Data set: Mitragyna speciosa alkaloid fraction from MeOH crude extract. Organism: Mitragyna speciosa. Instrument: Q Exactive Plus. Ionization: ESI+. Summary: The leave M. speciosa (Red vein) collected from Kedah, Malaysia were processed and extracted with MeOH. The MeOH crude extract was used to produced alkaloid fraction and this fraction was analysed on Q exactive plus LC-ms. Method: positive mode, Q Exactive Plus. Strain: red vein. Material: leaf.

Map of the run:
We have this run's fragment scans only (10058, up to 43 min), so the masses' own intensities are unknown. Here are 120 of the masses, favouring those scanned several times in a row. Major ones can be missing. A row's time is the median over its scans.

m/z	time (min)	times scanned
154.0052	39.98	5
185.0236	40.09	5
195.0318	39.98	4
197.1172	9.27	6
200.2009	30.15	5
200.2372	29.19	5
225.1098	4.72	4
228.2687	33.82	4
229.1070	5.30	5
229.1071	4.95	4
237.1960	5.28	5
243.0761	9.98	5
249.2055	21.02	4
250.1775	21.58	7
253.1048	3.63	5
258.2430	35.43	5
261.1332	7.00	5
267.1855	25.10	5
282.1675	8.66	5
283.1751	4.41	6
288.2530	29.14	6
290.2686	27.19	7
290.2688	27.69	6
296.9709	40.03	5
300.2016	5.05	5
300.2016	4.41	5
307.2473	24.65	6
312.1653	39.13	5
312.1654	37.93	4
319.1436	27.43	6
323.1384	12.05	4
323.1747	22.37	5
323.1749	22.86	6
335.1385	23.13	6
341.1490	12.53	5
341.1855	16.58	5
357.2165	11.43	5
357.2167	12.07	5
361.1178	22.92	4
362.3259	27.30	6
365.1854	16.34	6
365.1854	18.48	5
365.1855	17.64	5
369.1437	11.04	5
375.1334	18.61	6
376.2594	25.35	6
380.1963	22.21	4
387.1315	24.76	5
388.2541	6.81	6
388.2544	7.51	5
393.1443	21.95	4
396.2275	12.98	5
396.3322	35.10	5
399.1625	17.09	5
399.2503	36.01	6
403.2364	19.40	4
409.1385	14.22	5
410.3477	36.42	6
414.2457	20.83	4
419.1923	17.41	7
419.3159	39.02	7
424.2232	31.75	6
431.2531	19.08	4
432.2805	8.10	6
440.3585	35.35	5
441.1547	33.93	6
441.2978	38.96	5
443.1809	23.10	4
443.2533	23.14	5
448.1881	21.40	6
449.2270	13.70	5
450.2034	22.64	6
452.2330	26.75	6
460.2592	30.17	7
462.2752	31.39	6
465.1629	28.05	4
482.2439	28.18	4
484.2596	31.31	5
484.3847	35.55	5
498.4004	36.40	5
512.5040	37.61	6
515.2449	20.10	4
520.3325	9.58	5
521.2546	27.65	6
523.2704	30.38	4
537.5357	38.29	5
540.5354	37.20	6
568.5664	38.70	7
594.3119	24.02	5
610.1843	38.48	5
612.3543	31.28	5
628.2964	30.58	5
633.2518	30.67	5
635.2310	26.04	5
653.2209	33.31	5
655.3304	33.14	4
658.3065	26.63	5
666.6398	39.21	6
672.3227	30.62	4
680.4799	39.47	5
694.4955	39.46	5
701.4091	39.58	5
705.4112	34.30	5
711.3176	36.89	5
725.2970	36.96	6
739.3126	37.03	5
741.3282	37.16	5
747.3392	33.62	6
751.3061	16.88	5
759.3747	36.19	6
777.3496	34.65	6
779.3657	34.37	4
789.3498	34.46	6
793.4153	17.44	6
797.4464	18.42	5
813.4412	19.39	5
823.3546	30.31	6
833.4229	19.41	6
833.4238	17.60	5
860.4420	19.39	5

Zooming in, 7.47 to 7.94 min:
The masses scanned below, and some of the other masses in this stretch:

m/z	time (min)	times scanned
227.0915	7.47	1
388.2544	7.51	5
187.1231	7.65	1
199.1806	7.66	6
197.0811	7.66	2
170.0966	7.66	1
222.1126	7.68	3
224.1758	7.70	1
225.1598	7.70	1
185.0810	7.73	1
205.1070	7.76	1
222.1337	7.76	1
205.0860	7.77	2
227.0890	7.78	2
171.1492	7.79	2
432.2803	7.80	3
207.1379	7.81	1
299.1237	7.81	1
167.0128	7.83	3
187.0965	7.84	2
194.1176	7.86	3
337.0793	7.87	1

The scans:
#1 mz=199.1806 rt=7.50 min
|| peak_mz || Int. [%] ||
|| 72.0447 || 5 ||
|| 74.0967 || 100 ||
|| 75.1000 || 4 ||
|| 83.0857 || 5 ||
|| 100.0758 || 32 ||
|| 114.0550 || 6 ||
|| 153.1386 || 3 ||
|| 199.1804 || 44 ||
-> C11H23N2O+; most likely C11H22N2O as [M+H]+. No structure assigned. Estimated probability 0.95. Likely class: Organic carbonic acids and derivatives.
Peak formulas, by exact mass:
72.0447 = C3H6NO+ (C8H17N lost)
74.0967 = C4H12N+ (C7H11NO lost)
83.0857 = C6H11+ (C5H12N2O lost)
100.0758 = C5H10NO+ (C6H13N lost)
199.1804 = precursor
Structure candidates for C11H22N2O [M+H]+, most likely first:
3-cyclohexyl-1,1-diethylurea, CCN(CC)C(=O)NC1CCCCC1: 20%
something else: 80%

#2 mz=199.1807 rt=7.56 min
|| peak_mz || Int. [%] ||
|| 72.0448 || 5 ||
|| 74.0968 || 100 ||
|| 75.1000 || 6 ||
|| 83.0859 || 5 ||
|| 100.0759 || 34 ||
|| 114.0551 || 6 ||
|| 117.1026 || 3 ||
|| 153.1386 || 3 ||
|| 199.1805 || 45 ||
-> C11H23N2O+; most likely C11H22N2O as [M+H]+. No structure assigned. Estimated probability 0.95. Likely class: Organic carbonic acids and derivatives.
Peak formulas, by exact mass:
72.0448 = C3H6NO+ (C8H17N lost)
74.0968 = C4H12N+ (C7H11NO lost)
83.0859 = C6H11+ (C5H12N2O lost)
100.0759 = C5H10NO+ (C6H13N lost)
199.1805 = precursor
Structure candidates for C11H22N2O [M+H]+, most likely first:
3-cyclohexyl-1,1-diethylurea, CCN(CC)C(=O)NC1CCCCC1: 20%
something else: 80%

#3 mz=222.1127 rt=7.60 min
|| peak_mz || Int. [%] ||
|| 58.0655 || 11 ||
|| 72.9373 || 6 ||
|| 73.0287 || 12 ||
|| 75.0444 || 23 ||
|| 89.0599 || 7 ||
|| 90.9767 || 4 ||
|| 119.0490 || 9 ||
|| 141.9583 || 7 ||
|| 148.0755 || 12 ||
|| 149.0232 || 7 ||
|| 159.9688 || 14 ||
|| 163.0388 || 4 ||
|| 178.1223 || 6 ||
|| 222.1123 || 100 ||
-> The ion is C12H16NO3+. Estimated probability 0.98.
Peak formulas, by exact mass:
58.0655 = C3H8N+ (C9H8O3 lost)
73.0287 = C3H5O2+ (C9H11NO lost)
75.0444 = C3H7O2+ (C9H9NO lost)
119.0490 = C8H7O+ (C4H9NO2 lost)
148.0755 = C9H10NO+ (C3H6O2 lost)
149.0232 = C8H5O3+ (C4H11N lost)
163.0388 = C9H7O3+ (C3H9N lost)
178.1223 = C11H16NO+ (CO2 lost)
222.1123 = precursor

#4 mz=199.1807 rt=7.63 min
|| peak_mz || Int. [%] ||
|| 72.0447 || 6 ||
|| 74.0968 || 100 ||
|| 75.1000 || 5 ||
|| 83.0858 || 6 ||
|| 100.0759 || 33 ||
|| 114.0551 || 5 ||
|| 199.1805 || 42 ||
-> C11H23N2O+; most likely C11H22N2O as [M+H]+. No structure assigned. Estimated probability 0.95. Likely class: Organic carbonic acids and derivatives.
Peak formulas, by exact mass:
72.0447 = C3H6NO+ (C8H17N lost)
74.0968 = C4H12N+ (C7H11NO lost)
83.0858 = C6H11+ (C5H12N2O lost)
100.0759 = C5H10NO+ (C6H13N lost)
199.1805 = precursor
Structure candidates for C11H22N2O [M+H]+, most likely first:
3-cyclohexyl-1,1-diethylurea, CCN(CC)C(=O)NC1CCCCC1: 20%
something else: 80%

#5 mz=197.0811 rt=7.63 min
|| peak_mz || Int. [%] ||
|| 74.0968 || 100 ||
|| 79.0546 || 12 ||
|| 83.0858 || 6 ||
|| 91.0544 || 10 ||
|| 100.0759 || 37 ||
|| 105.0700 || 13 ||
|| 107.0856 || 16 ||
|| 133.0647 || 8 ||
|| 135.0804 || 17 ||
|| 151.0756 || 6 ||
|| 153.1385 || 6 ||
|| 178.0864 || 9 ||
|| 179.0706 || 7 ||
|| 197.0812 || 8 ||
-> C10H13O4+; most likely C10H12O4 as [M+H]+. No structure assigned. Much of the strong signal is not assigned to this ion.

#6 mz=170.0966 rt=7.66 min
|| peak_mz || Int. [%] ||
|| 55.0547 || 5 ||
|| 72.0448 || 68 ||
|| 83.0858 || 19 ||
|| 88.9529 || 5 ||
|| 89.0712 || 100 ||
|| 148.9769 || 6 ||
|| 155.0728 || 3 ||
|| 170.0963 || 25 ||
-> The ion is C12H12N+. Much of the strong signal is not assigned to this ion.

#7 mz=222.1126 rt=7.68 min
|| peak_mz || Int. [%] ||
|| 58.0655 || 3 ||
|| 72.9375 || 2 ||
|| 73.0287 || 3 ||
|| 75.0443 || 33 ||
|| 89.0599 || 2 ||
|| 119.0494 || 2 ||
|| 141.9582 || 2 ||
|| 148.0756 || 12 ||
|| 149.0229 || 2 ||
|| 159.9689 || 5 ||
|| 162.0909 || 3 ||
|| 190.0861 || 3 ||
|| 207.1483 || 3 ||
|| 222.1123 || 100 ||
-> The ion is C12H16NO3+. Estimated probability 0.98.
Peak formulas, by exact mass:
58.0655 = C3H8N+ (C9H8O3 lost)
73.0287 = C3H5O2+ (C9H11NO lost)
75.0443 = C3H7O2+ (C9H9NO lost)
119.0494 = C8H7O+ (C4H9NO2 lost)
148.0756 = C9H10NO+ (C3H6O2 lost)
149.0229 = C8H5O3+ (C4H11N lost)
162.0909 = C10H12NO+ (C2H4O2 lost)
190.0861 = C11H12NO2+ (CH4O lost)
222.1123 = precursor

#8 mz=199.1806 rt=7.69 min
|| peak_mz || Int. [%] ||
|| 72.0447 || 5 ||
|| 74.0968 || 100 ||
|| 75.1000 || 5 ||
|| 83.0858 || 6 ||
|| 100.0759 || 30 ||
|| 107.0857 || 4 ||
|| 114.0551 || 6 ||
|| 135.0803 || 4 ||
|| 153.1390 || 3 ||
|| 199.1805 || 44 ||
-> C11H23N2O+; most likely C11H22N2O as [M+H]+. No structure assigned. Estimated probability 0.93. Likely class: Organic carbonic acids and derivatives.
Peak formulas, by exact mass:
72.0447 = C3H6NO+ (C8H17N lost)
74.0968 = C4H12N+ (C7H11NO lost)
83.0858 = C6H11+ (C5H12N2O lost)
100.0759 = C5H10NO+ (C6H13N lost)
199.1805 = precursor
Structure candidates for C11H22N2O [M+H]+, most likely first:
3-cyclohexyl-1,1-diethylurea, CCN(CC)C(=O)NC1CCCCC1: 20%
something else: 80%

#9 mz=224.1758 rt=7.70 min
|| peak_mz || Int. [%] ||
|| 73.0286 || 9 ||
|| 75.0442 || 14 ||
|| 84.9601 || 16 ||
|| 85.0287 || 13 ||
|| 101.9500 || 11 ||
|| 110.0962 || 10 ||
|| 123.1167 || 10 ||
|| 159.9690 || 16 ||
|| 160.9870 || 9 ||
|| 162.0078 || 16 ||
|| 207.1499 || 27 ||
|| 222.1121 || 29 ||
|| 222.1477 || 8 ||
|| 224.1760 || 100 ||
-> Losses from the precursor: NH3 to 207.1499. By mass alone: 123.1167 C9H15+, 110.0962 C7H12N+. No confident formula. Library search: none.

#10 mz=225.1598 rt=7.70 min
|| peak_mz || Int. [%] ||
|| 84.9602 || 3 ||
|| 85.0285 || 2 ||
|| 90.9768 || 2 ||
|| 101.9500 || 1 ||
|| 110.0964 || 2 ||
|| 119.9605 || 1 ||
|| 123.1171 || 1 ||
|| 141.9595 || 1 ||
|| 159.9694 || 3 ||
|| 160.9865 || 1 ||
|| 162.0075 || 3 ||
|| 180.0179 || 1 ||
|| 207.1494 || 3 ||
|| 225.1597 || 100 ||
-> Tentative composition C12H21N2O2+.

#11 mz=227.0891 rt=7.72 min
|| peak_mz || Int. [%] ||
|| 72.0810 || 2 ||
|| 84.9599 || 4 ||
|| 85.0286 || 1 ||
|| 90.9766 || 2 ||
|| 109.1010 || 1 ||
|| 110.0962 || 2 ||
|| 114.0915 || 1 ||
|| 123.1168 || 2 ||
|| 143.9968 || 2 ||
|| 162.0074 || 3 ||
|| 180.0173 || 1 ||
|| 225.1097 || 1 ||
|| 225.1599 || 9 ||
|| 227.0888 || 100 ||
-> Tentative composition C9H16NaO5+. This ion alone may not settle the call.

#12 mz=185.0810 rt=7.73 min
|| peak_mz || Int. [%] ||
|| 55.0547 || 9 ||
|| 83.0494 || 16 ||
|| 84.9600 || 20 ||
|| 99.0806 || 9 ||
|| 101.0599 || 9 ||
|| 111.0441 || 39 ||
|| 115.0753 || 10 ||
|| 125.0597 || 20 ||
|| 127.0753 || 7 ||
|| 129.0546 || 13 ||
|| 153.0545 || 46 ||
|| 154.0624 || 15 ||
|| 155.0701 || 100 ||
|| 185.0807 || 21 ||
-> The ion is C9H13O4+. Estimated probability 0.99.
Peak formulas, by exact mass:
55.0547 = C4H7+ (C5H6O4 lost)
83.0494 = C5H7O+ (C4H6O3 lost)
99.0806 = C6H11O+ (C3H2O3 lost)
101.0599 = C5H9O2+ (C4H4O2 lost)
111.0441 = C6H7O2+ (C3H6O2 lost)
115.0753 = C6H11O2+ (C3H2O2 lost)
125.0597 = C7H9O2+ (C2H4O2 lost)
127.0753 = C7H11O2+ (C2H2O2 lost)
129.0546 = C6H9O3+ (C3H4O lost)
153.0545 = C8H9O3+ (CH4O lost)
154.0624 = C8H10O3+•
155.0701 = C8H11O3+ (CH2O lost)
185.0807 = precursor

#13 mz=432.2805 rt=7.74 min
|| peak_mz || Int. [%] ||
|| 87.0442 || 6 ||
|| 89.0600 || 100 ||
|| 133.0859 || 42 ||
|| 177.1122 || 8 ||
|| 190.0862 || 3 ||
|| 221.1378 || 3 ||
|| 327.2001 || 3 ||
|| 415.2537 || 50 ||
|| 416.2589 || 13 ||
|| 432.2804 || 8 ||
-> Likely Nonaethylene glycol, OCCOCCOCCOCCOCCOCCOCCOCCOCCO (C18H38O10, [M+NH4]+). Estimated probability 0.87.
Peak formulas, by exact mass:
87.0442 = C4H7O2+
89.0600 = C4H9O2+
133.0859 = C6H13O3+
177.1122 = C8H17O4+
415.2537 = C18H39O10+ (NH3 lost)
432.2804 = precursor
Structure candidates for C18H38O10 [M+NH4]+, most likely first:
Nonaethylene glycol, OCCOCCOCCOCCOCCOCCOCCOCCOCCO: 87%
something else: 13%

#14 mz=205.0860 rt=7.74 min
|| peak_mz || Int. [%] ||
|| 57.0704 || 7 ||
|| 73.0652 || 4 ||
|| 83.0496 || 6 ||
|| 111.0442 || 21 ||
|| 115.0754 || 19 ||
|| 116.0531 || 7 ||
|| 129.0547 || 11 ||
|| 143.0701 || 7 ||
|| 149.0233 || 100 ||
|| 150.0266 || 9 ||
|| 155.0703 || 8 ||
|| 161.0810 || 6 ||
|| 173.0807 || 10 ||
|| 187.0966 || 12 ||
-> [M+H-H2O]+ of C12H14O4: Monobutyl phthalate, CCCCOC(=O)c1ccccc1C(=O)O. Estimated probability 0.95. Likely class: Benzene and substituted derivatives.
Peak formulas, by exact mass:
57.0704 = C4H9+ (C8H4O3 lost)
73.0652 = C4H9O+ (C8H4O2 lost)
83.0496 = C5H7O+ (C7H6O2 lost)
111.0442 = C6H7O2+ (C6H6O lost)
129.0547 = C6H9O3+ (C6H4 lost)
149.0233 = C8H5O3+ (C4H8 lost)
155.0703 = C8H11O3+ (C4H2 lost)
Structure candidates for C12H14O4 [M+H-H2O]+, most likely first:
Monobutyl phthalate, CCCCOC(=O)c1ccccc1C(=O)O: 95%
something else: 5%

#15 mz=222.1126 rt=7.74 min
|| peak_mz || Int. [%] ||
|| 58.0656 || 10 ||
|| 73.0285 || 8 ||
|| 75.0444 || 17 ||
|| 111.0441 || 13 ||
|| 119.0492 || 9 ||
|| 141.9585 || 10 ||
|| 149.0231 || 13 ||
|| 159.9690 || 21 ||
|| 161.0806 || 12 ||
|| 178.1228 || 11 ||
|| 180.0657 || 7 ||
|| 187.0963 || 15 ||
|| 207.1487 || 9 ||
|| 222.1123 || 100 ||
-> Tentative composition C12H16NO3+. Estimated probability 0.54.
Peak formulas, by exact mass:
58.0656 = C3H8N+ (C9H8O3 lost)
73.0285 = C3H5O2+ (C9H11NO lost)
75.0444 = C3H7O2+ (C9H9NO lost)
111.0441 = C6H7O2+ (C6H9NO lost)
119.0492 = C8H7O+ (C4H9NO2 lost)
149.0231 = C8H5O3+ (C4H11N lost)
178.1228 = C11H16NO+ (CO2 lost)
180.0657 = C9H10NO3+ (C3H6 lost)
222.1123 = precursor

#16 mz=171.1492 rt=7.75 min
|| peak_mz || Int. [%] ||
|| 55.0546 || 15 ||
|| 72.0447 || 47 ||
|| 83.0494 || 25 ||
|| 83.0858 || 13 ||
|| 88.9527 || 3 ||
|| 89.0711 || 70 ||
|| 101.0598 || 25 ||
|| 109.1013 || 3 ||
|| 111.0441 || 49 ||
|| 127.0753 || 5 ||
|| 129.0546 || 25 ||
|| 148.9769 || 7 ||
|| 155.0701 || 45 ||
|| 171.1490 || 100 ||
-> C9H19N2O+; most likely C9H18N2O as [M+H]+. No structure assigned. Estimated probability 0.87.
Peak formulas, by exact mass:
55.0546 = C4H7+ (C5H12N2O lost)
72.0447 = C3H6NO+ (C6H13N lost)
83.0494 = C5H7O+ (C4H12N2 lost)
83.0858 = C6H11+ (C3H8N2O lost)
89.0711 = C3H9N2O+ (C6H10 lost)
109.1013 = C8H13+ (CH6N2O lost)
171.1490 = precursor

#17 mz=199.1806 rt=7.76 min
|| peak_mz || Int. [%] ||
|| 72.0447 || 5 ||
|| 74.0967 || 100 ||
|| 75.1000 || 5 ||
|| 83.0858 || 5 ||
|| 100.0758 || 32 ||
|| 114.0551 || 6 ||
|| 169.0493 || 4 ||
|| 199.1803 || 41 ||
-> C11H23N2O+; most likely C11H22N2O as [M+H]+. No structure assigned. Estimated probability 0.94. Likely class: Organic carbonic acids and derivatives.
Peak formulas, by exact mass:
72.0447 = C3H6NO+ (C8H17N lost)
74.0967 = C4H12N+ (C7H11NO lost)
83.0858 = C6H11+ (C5H12N2O lost)
100.0758 = C5H10NO+ (C6H13N lost)
199.1803 = precursor
Structure candidates for C11H22N2O [M+H]+, most likely first:
3-cyclohexyl-1,1-diethylurea, CCN(CC)C(=O)NC1CCCCC1: 20%
something else: 80%

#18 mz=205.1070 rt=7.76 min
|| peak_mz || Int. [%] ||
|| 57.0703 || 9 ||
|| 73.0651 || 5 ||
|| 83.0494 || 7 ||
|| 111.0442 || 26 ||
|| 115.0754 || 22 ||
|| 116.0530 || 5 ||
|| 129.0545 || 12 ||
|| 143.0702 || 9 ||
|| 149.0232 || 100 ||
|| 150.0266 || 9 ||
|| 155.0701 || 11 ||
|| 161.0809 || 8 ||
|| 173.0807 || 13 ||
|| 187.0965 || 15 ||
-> Tentative composition C9H17O5+. Much of the strong signal is not assigned to this ion.

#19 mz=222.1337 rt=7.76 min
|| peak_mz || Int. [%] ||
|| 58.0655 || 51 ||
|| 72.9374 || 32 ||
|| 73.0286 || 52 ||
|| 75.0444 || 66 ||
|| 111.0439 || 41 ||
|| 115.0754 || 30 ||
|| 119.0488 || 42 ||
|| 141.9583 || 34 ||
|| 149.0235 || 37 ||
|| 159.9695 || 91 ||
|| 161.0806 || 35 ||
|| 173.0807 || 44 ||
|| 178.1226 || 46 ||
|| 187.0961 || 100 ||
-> Tentative composition C9H20NO5+. This ion alone may not settle the call. Estimated probability 0.71.
Peak formulas, by exact mass:
73.0286 = C3H5O2+ (C6H15NO3 lost)
75.0444 = C3H7O2+ (C6H13NO3 lost)
111.0439 = C6H7O2+
115.0754 = C6H11O2+ (C3H9NO3 lost)
119.0488 = C8H7O+
161.0806 = C7H13O4+ (C2H7NO lost)
173.0807 = C8H13O4+
187.0961 = C9H15O4+ (H2O + NH3 lost)

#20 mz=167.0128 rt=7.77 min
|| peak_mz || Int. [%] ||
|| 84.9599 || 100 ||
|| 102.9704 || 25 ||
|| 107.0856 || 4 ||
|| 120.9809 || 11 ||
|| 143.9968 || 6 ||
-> Likely inorganic or metal-containing ion. Estimated probability 0.80.

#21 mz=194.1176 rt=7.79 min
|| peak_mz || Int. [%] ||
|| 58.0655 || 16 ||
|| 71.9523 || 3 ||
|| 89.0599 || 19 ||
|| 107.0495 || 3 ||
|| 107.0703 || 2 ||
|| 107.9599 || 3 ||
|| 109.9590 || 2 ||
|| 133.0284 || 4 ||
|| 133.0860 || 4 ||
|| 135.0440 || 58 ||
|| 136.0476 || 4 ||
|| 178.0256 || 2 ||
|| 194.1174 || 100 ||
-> The ion is C11H16NO2+. Estimated probability 1.00.
Peak formulas, by exact mass:
58.0655 = C3H8N+ (C8H8O2 lost)
107.0495 = C7H7O+ (C4H9NO lost)
135.0440 = C8H7O2+ (C3H9N lost)
194.1174 = precursor
Structure candidates for C11H16NO2 [M]+, most likely first:
(4-carboxyphenyl)methyl-trimethylazanium, C[N+](C)(C)Cc1ccc(C(=O)O)cc1: 15%
something else: 85%

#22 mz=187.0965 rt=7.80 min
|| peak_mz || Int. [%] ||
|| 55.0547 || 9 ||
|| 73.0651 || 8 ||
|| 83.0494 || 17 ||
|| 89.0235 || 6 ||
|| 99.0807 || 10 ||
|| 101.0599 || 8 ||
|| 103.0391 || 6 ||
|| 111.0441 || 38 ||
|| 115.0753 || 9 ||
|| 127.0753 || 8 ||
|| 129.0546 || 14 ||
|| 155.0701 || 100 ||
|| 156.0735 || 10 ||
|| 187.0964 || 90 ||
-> C9H15O4+; most likely C9H14O4 as [M+H]+. No structure assigned. Estimated probability 0.74.
Peak formulas, by exact mass:
55.0547 = C4H7+ (C5H8O4 lost)
73.0651 = C4H9O+ (C5H6O3 lost)
83.0494 = C5H7O+ (C4H8O3 lost)
89.0235 = C3H5O3+ (C6H10O lost)
99.0807 = C6H11O+ (C3H4O3 lost)
101.0599 = C5H9O2+ (C4H6O2 lost)
103.0391 = C4H7O3+ (C5H8O lost)
111.0441 = C6H7O2+ (C3H8O2 lost)
115.0753 = C6H11O2+ (C3H4O2 lost)
127.0753 = C7H11O2+ (C2H4O2 lost)
129.0546 = C6H9O3+ (C3H6O lost)
155.0701 = C8H11O3+ (CH4O lost)
187.0964 = precursor

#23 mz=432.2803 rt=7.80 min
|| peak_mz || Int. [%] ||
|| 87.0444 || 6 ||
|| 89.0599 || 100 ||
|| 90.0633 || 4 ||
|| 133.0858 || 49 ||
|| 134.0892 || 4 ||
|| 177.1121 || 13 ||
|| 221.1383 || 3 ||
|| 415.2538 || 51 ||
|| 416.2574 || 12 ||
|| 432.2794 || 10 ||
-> Likely Nonaethylene glycol, OCCOCCOCCOCCOCCOCCOCCOCCOCCO (C18H38O10, [M+NH4]+). Estimated probability 0.87. Likely class: Organooxygen compounds.
Peak formulas, by exact mass:
87.0444 = C4H7O2+
89.0599 = C4H9O2+
133.0858 = C6H13O3+
177.1121 = C8H17O4+
415.2538 = C18H39O10+ (NH3 lost)
432.2794 = precursor
Structure candidates for C18H38O10 [M+NH4]+, most likely first:
Nonaethylene glycol, OCCOCCOCCOCCOCCOCCOCCOCCOCCO: 87%
something else: 13%

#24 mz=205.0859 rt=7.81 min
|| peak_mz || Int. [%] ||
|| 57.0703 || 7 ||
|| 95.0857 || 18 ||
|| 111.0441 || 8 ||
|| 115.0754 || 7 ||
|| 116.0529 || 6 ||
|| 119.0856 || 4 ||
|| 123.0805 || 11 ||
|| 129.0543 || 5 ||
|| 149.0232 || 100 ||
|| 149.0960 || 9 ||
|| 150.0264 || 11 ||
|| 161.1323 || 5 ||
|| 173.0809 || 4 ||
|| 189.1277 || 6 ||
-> The ion is C12H13O3+. Estimated probability 0.99.
Peak formulas, by exact mass:
57.0703 = C4H9+ (C8H4O3 lost)
111.0441 = C6H7O2+ (C6H6O lost)
119.0856 = C9H11+ (C3H2O3 lost)
123.0805 = C8H11O+ (C4H2O2 lost)
129.0543 = C6H9O3+ (C6H4 lost)
149.0232 = C8H5O3+ (C4H8 lost)
149.0960 = C10H13O+ (C2O2 lost)

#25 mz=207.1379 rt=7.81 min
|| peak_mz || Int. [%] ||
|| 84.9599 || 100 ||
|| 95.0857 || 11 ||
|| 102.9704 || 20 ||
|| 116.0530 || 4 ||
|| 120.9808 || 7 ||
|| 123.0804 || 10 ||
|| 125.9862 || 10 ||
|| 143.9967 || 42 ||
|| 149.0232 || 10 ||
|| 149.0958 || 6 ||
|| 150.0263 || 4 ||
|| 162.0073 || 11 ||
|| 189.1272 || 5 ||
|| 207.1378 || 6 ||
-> Tentative composition C13H19O2+. The call may need more than this one scan. Much of the strong signal is not assigned to this ion.

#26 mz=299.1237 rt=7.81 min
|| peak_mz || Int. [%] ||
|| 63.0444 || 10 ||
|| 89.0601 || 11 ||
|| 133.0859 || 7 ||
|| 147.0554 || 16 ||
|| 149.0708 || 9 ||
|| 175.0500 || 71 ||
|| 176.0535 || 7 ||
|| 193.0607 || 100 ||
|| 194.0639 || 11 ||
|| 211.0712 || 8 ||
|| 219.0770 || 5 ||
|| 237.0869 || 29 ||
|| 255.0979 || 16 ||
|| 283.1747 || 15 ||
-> Tentatively Cc1ccc(NC(=O)OCCO)cc1NC(=O)OCCO or a related isomer (C13H18N2O6, [M+H]+). Estimated probability 0.50. Likely class: Benzene and substituted derivatives.
Peak formulas, by exact mass:
63.0444 = C2H7O2+
89.0601 = C4H9O2+
133.0859 = C6H13O3+ (C7H6N2O3 lost)
147.0554 = C8H7N2O+ (C5H12O5 lost)
149.0708 = C8H9N2O+ (C5H10O5 lost)
193.0607 = C9H9N2O3+ (C4H10O3 lost)
211.0712 = C9H11N2O4+ (C4H8O2 lost)
219.0770 = C11H11N2O3+
237.0869 = C11H13N2O4+ (C2H6O2 lost)
255.0979 = C11H15N2O5+ (C2H4O lost)
Structure candidates for C13H18N2O6 [M+H]+, most likely first:
Cc1ccc(NC(=O)OCCO)cc1NC(=O)OCCO: 29%
something else: 71%

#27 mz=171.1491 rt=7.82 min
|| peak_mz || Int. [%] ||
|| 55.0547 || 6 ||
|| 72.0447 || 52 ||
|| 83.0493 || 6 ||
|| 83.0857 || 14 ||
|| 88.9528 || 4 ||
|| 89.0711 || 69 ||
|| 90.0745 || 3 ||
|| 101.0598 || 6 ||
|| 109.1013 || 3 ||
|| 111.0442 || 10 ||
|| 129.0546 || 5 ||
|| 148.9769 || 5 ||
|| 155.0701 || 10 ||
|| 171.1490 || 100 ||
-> Tentatively 3-Cyclohexyl-1,1-dimethylurea, CN(C)C(=O)NC1CCCCC1 or a related isomer (C9H18N2O, [M+H]+). Estimated probability 0.55.
Peak formulas, by exact mass:
55.0547 = C4H7+ (C5H12N2O lost)
72.0447 = C3H6NO+ (C6H13N lost)
83.0493 = C5H7O+ (C4H12N2 lost)
83.0857 = C6H11+ (C3H8N2O lost)
89.0711 = C3H9N2O+ (C6H10 lost)
171.1490 = precursor
Structure candidates for C9H18N2O [M+H]+, most likely first:
3-Cyclohexyl-1,1-dimethylurea, CN(C)C(=O)NC1CCCCC1: 40%
something else: 60%

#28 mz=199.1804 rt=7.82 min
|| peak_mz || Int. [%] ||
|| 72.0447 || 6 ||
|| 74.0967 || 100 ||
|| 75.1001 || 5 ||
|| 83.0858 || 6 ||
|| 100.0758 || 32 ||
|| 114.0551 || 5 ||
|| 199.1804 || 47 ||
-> C11H23N2O+; most likely C11H22N2O as [M+H]+. No structure assigned. Estimated probability 0.95. Likely class: Organic carbonic acids and derivatives.
Peak formulas, by exact mass:
72.0447 = C3H6NO+ (C8H17N lost)
74.0967 = C4H12N+ (C7H11NO lost)
83.0858 = C6H11+ (C5H12N2O lost)
100.0758 = C5H10NO+ (C6H13N lost)
199.1804 = precursor
Structure candidates for C11H22N2O [M+H]+, most likely first:
3-cyclohexyl-1,1-diethylurea, CCN(CC)C(=O)NC1CCCCC1: 20%
something else: 80%

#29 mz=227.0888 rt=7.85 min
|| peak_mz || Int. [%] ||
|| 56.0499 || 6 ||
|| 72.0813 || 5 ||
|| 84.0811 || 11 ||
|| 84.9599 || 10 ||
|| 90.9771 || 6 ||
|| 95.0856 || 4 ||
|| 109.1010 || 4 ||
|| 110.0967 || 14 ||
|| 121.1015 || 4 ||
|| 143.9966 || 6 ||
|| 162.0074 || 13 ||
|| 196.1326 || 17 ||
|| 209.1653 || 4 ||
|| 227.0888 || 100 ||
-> By mass alone: 95.0856 C7H11+, 84.0811 C5H10N+, 56.0499 C3H6N+. Possible markers: 84.0811 (lysine or pipecolate immonium). No confident formula. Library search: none.

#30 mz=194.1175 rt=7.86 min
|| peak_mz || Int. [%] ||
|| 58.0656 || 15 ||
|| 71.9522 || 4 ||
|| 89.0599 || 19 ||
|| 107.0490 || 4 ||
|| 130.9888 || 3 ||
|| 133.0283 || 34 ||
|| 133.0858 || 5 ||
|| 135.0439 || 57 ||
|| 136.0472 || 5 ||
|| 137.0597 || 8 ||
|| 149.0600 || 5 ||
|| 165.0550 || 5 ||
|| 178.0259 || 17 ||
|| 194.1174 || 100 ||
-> C11H16NO2+; most likely C11H15NO2 as [M+H]+. No structure assigned. Estimated probability 0.79.
Peak formulas, by exact mass:
58.0656 = C3H8N+ (C8H8O2 lost)
107.0490 = C7H7O+ (C4H9NO lost)
135.0439 = C8H7O2+ (C3H9N lost)
137.0597 = C8H9O2+ (C3H7N lost)
149.0600 = C9H9O2+ (C2H7N lost)
194.1174 = precursor

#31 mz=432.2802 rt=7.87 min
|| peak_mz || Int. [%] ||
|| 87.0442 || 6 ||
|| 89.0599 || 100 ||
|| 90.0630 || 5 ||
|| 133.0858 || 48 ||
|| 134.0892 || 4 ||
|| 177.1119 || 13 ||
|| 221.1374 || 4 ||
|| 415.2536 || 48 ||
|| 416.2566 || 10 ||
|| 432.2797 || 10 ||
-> Likely Nonaethylene glycol, OCCOCCOCCOCCOCCOCCOCCOCCOCCO (C18H38O10, [M+NH4]+). Estimated probability 0.87.
Peak formulas, by exact mass:
87.0442 = C4H7O2+
89.0599 = C4H9O2+
133.0858 = C6H13O3+
177.1119 = C8H17O4+
415.2536 = C18H39O10+ (NH3 lost)
432.2797 = precursor
Structure candidates for C18H38O10 [M+NH4]+, most likely first:
Nonaethylene glycol, OCCOCCOCCOCCOCCOCCOCCOCCOCCO: 87%
something else: 13%

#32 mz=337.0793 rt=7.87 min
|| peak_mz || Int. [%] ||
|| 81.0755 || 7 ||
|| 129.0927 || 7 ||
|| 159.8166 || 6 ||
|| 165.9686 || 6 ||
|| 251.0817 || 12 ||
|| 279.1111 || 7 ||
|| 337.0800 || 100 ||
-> Elutes with scan 26, and together they fit one molecule, C13H18N2O6, as [M+H]+ there and [M+K]+ here. That would make the ion C13H18KN2O6+.

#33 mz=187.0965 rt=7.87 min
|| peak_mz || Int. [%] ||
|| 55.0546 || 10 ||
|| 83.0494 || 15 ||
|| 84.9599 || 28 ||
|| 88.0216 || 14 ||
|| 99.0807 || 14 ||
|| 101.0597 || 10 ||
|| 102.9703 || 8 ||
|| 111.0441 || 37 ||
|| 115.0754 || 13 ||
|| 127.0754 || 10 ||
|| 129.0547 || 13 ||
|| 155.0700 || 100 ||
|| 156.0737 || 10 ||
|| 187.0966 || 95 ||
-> The ion is C9H15O4+. Estimated probability 0.99.
Peak formulas, by exact mass:
55.0546 = C4H7+ (C5H8O4 lost)
83.0494 = C5H7O+ (C4H8O3 lost)
99.0807 = C6H11O+ (C3H4O3 lost)
101.0597 = C5H9O2+ (C4H6O2 lost)
111.0441 = C6H7O2+ (C3H8O2 lost)
115.0754 = C6H11O2+ (C3H4O2 lost)
127.0754 = C7H11O2+ (C2H4O2 lost)
129.0547 = C6H9O3+ (C3H6O lost)
155.0700 = C8H11O3+ (CH4O lost)
187.0966 = precursor

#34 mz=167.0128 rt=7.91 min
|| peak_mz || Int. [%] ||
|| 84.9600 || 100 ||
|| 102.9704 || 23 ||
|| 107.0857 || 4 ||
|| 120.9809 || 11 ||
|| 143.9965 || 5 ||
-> Likely inorganic or metal-containing ion. Estimated probability 0.80.

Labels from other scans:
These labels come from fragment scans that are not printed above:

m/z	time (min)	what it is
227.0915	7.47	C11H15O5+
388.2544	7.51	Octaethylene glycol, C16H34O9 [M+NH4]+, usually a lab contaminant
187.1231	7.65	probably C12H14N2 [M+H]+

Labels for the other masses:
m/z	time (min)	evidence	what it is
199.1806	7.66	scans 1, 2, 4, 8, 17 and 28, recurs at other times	probably C11H22N2O [M+H]+ (perhaps background, or a peak's tail)
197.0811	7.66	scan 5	probably C10H12O4 [M+H]+ (the spectrum may be mixed)
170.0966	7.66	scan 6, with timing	probably [M+H-NH3]+ of the molecule that gives 187.1231 (C12H14N2)
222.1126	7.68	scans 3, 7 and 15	C12H16NO3+
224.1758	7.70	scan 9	unassigned
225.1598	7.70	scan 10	tentatively C12H21N2O2+
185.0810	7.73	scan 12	C9H13O4+
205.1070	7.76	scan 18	tentatively C9H17O5+ (the spectrum may be mixed)
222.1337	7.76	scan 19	tentatively C9H20NO5+
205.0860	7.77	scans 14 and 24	Monobutyl phthalate, C12H14O4 [M+H-H2O]+, usually a lab contaminant
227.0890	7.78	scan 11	tentatively C9H16NaO5+
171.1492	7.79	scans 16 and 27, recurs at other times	tentatively 3-Cyclohexyl-1,1-dimethylurea or an isomer, C9H18N2O [M+H]+ (perhaps background, or a peak's tail)
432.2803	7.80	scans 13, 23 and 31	likely Nonaethylene glycol, C18H38O10 [M+NH4]+, usually a lab contaminant
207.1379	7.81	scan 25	tentatively C13H19O2+ (the spectrum may be mixed)
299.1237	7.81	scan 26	tentatively Cc1ccc(NC(=O)OCCO)cc1NC(=O)OCCO or an isomer, C13H18N2O6 [M+H]+, usually a lab contaminant
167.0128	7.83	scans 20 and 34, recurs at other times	probably an inorganic or metal-containing ion (perhaps background, or a peak's tail)
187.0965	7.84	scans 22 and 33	probably C9H14O4 [M+H]+
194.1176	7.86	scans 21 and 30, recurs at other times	probably C11H15NO2 [M+H]+ (perhaps background, or a peak's tail)
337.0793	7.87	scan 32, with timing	probably [M+K]+ of the molecule that gives 299.1237 (tentatively Cc1ccc(NC(=O)OCCO)cc1NC(=O)OCCO or an isomer), usually a lab contaminant

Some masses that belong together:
- At 7.65 min, 2 masses probably come from one molecule, C12H14N2: 187.1231 [M+H]+ and 170.0966 [M+H-NH3]+.
- At 7.81 min, 2 masses probably come from one molecule, tentatively Cc1ccc(NC(=O)OCCO)cc1NC(=O)OCCO or an isomer (C13H18N2O6), usually a lab contaminant: 299.1237 [M+H]+ and 337.0793 [M+K]+.